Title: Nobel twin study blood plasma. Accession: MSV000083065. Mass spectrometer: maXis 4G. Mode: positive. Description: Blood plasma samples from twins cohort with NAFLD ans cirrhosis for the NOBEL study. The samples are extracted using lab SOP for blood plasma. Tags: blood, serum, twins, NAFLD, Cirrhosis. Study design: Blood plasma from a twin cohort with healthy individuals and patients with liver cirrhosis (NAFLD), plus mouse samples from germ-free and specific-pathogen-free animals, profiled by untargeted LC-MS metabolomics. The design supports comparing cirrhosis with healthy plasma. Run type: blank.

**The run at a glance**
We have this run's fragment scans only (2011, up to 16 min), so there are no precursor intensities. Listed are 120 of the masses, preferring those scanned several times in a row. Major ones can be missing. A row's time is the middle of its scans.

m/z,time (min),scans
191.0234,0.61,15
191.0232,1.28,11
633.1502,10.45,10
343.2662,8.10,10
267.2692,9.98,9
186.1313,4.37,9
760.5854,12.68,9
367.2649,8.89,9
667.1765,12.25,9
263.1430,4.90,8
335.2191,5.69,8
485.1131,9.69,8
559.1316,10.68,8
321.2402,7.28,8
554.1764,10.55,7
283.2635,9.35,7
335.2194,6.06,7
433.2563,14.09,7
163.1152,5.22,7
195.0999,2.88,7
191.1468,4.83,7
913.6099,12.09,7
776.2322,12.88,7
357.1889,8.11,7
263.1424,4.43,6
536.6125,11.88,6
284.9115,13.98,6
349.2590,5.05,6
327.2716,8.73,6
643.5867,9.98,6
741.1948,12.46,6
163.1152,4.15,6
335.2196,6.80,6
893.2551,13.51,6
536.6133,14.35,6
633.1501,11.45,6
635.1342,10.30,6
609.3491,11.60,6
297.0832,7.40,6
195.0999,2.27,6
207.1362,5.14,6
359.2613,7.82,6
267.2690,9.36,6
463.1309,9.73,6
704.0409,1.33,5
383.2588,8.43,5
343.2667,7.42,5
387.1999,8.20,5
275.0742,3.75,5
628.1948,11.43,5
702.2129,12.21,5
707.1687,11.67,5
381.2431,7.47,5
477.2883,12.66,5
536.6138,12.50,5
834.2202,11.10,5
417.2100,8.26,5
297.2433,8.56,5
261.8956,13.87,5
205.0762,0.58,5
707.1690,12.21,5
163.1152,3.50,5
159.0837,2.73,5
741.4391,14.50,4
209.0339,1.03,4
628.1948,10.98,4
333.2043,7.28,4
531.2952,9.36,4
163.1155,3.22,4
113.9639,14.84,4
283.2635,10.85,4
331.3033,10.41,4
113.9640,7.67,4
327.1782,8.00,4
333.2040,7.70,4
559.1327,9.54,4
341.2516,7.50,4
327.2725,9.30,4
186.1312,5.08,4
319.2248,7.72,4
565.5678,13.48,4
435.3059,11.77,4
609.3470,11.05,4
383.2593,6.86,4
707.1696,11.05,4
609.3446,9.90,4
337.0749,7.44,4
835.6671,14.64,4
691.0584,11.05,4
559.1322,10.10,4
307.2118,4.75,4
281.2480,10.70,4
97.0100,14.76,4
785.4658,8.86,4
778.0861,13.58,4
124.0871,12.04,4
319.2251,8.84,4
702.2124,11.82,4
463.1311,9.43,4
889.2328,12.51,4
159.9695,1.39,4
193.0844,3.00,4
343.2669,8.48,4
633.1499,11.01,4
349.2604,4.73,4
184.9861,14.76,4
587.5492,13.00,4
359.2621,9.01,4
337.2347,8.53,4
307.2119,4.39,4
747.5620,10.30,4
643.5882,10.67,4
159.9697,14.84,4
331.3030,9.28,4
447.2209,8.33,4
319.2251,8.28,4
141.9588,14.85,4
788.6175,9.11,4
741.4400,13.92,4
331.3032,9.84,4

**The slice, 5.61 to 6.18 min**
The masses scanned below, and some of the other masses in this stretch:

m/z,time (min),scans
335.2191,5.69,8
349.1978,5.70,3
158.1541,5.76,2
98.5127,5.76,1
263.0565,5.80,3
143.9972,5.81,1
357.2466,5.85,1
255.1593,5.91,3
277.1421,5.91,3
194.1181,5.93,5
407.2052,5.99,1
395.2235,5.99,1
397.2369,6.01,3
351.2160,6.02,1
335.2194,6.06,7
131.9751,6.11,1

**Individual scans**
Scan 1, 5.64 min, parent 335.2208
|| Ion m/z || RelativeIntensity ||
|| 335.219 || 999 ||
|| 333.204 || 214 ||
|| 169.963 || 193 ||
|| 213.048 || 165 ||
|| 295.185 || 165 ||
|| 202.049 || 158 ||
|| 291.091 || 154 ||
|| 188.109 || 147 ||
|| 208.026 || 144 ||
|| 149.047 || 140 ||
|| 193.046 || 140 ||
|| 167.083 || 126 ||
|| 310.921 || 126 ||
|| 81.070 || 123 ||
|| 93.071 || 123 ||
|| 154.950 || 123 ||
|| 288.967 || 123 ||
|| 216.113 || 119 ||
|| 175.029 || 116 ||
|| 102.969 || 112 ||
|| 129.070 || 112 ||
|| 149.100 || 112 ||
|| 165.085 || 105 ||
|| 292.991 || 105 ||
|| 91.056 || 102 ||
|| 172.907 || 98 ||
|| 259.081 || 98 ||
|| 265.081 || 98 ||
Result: By mass alone: 129.070 C10H9+, 81.070 C6H9+.

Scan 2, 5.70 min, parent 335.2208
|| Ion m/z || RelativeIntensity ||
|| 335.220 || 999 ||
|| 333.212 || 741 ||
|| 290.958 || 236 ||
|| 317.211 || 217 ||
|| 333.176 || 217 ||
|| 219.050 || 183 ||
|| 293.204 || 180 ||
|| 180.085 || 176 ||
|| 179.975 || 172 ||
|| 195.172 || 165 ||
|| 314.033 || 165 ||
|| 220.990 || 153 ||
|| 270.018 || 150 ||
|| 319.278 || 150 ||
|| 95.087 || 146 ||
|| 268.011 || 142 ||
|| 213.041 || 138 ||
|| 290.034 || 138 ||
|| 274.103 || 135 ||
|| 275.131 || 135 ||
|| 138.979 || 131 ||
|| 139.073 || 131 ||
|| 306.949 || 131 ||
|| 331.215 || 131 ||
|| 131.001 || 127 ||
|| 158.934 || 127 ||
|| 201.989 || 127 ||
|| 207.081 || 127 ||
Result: Best ion formula, uncertain: C20H31O4+. This scan alone may not settle the call. Much of the strong signal is not assigned to this ion.

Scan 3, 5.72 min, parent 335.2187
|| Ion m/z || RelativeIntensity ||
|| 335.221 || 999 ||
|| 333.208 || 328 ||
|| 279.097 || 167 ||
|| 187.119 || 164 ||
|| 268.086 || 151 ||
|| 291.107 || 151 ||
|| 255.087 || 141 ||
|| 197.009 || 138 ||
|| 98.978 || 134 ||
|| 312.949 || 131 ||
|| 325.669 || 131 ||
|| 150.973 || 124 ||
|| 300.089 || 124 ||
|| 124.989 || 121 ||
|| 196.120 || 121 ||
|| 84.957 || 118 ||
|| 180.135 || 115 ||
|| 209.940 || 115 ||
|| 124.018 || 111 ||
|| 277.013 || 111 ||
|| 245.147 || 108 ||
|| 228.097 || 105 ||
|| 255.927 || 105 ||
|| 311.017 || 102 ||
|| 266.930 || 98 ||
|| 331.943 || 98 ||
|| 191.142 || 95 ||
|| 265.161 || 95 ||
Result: Best ion formula, uncertain: C18H32NaO4+. This scan alone may not settle the call. Much of the strong signal is not assigned to this ion.

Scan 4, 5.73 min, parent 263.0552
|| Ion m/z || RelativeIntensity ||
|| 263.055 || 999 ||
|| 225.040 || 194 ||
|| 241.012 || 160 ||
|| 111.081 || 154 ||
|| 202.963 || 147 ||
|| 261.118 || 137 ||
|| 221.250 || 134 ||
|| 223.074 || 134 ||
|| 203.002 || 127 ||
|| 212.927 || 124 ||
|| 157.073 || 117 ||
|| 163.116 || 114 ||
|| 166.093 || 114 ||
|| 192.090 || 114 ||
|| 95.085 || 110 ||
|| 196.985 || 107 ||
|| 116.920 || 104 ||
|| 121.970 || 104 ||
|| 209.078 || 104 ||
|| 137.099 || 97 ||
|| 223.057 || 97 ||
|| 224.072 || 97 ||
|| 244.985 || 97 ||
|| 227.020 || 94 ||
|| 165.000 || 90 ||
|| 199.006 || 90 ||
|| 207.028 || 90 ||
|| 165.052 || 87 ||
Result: No confident match or formula.

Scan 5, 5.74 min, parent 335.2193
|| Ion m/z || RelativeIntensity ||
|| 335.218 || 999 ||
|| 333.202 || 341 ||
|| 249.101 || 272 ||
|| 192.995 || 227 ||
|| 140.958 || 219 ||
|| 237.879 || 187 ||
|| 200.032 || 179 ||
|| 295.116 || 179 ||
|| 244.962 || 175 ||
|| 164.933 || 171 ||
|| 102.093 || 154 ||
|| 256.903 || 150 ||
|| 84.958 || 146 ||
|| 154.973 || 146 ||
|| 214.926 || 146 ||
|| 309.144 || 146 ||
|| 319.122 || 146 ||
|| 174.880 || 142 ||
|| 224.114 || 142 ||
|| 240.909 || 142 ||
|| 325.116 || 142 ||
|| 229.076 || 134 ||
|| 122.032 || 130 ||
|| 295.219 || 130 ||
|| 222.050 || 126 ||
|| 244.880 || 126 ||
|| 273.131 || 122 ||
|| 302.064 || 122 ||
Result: Best ion formula, uncertain: C18H32NaO4+. This scan alone may not settle the call. Much of the strong signal is not assigned to this ion.

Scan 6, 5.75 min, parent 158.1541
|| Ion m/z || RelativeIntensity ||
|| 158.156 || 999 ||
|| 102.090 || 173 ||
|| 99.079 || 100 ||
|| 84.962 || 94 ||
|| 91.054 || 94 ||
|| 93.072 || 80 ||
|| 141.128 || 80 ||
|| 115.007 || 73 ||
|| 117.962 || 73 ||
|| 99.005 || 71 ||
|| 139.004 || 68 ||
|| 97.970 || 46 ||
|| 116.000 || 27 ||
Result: Losses from the precursor: NH3 to 141.128, C3H9N to 99.079.

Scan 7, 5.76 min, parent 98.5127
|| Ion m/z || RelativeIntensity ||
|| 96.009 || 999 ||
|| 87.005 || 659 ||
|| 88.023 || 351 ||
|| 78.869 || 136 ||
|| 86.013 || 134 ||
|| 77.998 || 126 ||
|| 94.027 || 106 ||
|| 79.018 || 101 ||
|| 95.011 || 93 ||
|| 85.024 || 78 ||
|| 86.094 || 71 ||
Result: Unknown.

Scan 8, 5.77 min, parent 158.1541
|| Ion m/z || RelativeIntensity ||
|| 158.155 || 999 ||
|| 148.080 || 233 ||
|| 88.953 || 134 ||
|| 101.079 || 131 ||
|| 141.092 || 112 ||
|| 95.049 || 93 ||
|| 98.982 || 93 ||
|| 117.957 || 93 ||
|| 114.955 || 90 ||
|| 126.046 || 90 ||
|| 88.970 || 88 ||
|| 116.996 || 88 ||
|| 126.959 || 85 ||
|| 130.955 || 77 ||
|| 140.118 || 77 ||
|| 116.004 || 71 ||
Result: Best ion formula, uncertain: C9H20NO+.

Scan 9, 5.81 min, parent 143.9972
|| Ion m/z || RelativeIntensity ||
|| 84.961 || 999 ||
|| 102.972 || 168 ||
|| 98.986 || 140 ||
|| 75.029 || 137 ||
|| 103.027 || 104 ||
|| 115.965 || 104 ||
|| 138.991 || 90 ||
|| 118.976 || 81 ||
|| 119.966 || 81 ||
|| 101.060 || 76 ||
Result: Likely inorganic or metal-containing ion. (p = 0.65)

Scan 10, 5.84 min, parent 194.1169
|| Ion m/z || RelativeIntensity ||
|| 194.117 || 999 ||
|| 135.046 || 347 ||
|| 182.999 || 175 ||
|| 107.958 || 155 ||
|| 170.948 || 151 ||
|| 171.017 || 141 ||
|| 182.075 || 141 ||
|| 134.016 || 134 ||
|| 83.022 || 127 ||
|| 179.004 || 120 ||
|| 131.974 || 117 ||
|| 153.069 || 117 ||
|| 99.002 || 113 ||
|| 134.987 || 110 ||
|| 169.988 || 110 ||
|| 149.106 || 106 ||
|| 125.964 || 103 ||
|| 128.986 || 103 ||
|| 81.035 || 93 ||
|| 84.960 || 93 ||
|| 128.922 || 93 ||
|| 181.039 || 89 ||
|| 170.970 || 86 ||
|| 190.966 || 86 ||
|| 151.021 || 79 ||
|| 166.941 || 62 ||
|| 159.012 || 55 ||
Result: Best ion formula, uncertain: C11H16NO2+. This scan alone may not settle the call. Much of the strong signal is not assigned to this ion.

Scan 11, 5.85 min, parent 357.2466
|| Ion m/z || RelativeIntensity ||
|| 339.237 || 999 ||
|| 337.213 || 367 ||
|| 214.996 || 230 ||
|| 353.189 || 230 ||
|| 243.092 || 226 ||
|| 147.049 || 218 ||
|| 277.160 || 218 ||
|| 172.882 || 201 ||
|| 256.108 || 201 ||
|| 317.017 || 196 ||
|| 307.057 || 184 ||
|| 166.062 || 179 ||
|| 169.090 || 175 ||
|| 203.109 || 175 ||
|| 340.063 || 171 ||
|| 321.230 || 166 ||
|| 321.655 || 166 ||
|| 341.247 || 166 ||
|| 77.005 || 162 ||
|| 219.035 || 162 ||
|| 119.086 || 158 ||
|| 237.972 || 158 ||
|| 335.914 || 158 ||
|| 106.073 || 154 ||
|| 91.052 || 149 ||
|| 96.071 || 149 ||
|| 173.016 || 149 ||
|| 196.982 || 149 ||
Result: Losses from the precursor: H2O to 339.237. By mass alone: 119.086 C9H11+.

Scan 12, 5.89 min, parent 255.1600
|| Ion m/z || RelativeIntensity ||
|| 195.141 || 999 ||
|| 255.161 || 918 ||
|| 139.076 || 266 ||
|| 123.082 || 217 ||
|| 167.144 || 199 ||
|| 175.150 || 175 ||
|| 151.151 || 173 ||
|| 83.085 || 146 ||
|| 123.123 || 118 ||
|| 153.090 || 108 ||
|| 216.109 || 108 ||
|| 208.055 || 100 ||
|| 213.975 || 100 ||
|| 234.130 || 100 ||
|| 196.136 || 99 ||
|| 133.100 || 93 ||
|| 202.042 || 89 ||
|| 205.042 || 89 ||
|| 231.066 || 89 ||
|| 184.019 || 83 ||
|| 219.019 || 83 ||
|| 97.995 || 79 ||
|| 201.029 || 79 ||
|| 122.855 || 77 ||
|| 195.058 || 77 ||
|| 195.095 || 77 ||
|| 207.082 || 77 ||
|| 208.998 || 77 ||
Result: By mass alone: 167.144 C11H19O+, 83.085 C6H11+.

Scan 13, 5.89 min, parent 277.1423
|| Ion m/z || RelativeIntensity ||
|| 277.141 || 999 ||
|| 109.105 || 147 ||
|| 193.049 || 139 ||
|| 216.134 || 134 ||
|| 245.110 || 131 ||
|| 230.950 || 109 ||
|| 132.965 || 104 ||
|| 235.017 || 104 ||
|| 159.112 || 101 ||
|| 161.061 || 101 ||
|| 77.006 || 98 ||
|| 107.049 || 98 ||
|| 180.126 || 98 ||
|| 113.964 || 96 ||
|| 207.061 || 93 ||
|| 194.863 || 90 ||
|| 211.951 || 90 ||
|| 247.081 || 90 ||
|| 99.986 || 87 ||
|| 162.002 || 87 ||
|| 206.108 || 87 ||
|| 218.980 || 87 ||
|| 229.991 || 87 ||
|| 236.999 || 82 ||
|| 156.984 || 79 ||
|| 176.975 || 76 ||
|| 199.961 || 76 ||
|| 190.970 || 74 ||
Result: Best ion formula, uncertain: C14H22NaO4+. Another ion of the same compound would help confirm this.

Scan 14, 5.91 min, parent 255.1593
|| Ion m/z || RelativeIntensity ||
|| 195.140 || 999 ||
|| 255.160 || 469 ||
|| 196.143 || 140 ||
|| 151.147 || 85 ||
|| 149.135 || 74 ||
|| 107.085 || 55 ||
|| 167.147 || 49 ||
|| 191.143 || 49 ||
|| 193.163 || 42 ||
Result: Ion formula C14H23O4+; adduct and structure open. This scan alone may not settle the call.

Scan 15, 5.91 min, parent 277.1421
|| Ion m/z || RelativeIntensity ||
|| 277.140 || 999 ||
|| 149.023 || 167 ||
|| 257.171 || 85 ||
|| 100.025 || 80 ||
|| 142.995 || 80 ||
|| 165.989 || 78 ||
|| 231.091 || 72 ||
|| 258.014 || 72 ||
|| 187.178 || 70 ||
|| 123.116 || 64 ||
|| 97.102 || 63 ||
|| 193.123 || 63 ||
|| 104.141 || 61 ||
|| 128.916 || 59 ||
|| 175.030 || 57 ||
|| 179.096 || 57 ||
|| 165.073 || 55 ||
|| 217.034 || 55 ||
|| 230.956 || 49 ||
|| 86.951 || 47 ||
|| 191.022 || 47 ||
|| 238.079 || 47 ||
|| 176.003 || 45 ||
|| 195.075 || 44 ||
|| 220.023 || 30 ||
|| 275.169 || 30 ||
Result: Best ion formula, uncertain: C14H22NaO4+. Another ion of the same compound would help confirm this.

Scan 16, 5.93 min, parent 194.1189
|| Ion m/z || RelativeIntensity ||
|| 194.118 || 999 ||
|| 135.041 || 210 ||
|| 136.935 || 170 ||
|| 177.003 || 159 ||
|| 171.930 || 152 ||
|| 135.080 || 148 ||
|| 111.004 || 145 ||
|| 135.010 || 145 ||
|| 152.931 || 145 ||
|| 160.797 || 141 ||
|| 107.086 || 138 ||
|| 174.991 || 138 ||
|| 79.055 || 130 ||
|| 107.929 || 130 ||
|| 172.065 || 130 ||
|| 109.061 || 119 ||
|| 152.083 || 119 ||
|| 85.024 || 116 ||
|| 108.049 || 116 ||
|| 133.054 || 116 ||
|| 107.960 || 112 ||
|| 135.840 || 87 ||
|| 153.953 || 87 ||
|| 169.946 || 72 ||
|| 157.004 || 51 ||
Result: Likely inorganic or metal-containing ion. This scan alone may not settle the call. (p = 0.78)

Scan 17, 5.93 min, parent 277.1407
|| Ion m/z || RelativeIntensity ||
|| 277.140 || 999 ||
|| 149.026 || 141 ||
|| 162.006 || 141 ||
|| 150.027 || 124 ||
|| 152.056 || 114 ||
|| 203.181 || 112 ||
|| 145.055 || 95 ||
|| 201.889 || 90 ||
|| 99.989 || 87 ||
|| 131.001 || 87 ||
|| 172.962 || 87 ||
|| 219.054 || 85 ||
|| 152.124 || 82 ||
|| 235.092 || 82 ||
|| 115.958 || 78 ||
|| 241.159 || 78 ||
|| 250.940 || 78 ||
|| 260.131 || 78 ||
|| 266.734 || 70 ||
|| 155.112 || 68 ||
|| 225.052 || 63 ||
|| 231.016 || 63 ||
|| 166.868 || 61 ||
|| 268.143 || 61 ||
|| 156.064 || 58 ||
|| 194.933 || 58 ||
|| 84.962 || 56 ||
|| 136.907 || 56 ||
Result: Ion formula C14H22NaO4+; adduct and structure open. Another ion of the same compound would help confirm this.

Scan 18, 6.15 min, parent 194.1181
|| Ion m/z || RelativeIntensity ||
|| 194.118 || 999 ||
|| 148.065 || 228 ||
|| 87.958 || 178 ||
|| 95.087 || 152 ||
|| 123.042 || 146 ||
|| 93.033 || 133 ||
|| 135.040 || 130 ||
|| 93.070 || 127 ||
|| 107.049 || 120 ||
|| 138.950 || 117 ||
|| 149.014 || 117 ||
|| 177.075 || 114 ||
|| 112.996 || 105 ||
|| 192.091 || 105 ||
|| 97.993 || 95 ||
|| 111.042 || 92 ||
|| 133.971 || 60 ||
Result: Ion formula C11H16NO2+; adduct and structure open. This scan alone may not settle the call.

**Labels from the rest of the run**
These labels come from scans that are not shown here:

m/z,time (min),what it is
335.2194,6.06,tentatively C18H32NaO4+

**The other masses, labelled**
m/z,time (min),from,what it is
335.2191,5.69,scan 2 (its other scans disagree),tentatively C20H31O4+ (the spectrum may be mixed)
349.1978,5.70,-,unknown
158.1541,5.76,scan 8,tentatively C9H20NO+
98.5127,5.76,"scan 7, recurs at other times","unknown (perhaps background, or a peak's tail)"
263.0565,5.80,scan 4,unknown
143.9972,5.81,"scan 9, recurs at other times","probably an inorganic or metal-containing ion (perhaps background, or a peak's tail)"
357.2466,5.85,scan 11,unknown
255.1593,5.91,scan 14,probably C14H23O4+
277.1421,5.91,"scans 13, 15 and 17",tentatively C14H22NaO4+
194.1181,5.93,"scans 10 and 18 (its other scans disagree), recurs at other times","tentatively C11H16NO2+ (the spectrum may be mixed) (perhaps background, or a peak's tail)"
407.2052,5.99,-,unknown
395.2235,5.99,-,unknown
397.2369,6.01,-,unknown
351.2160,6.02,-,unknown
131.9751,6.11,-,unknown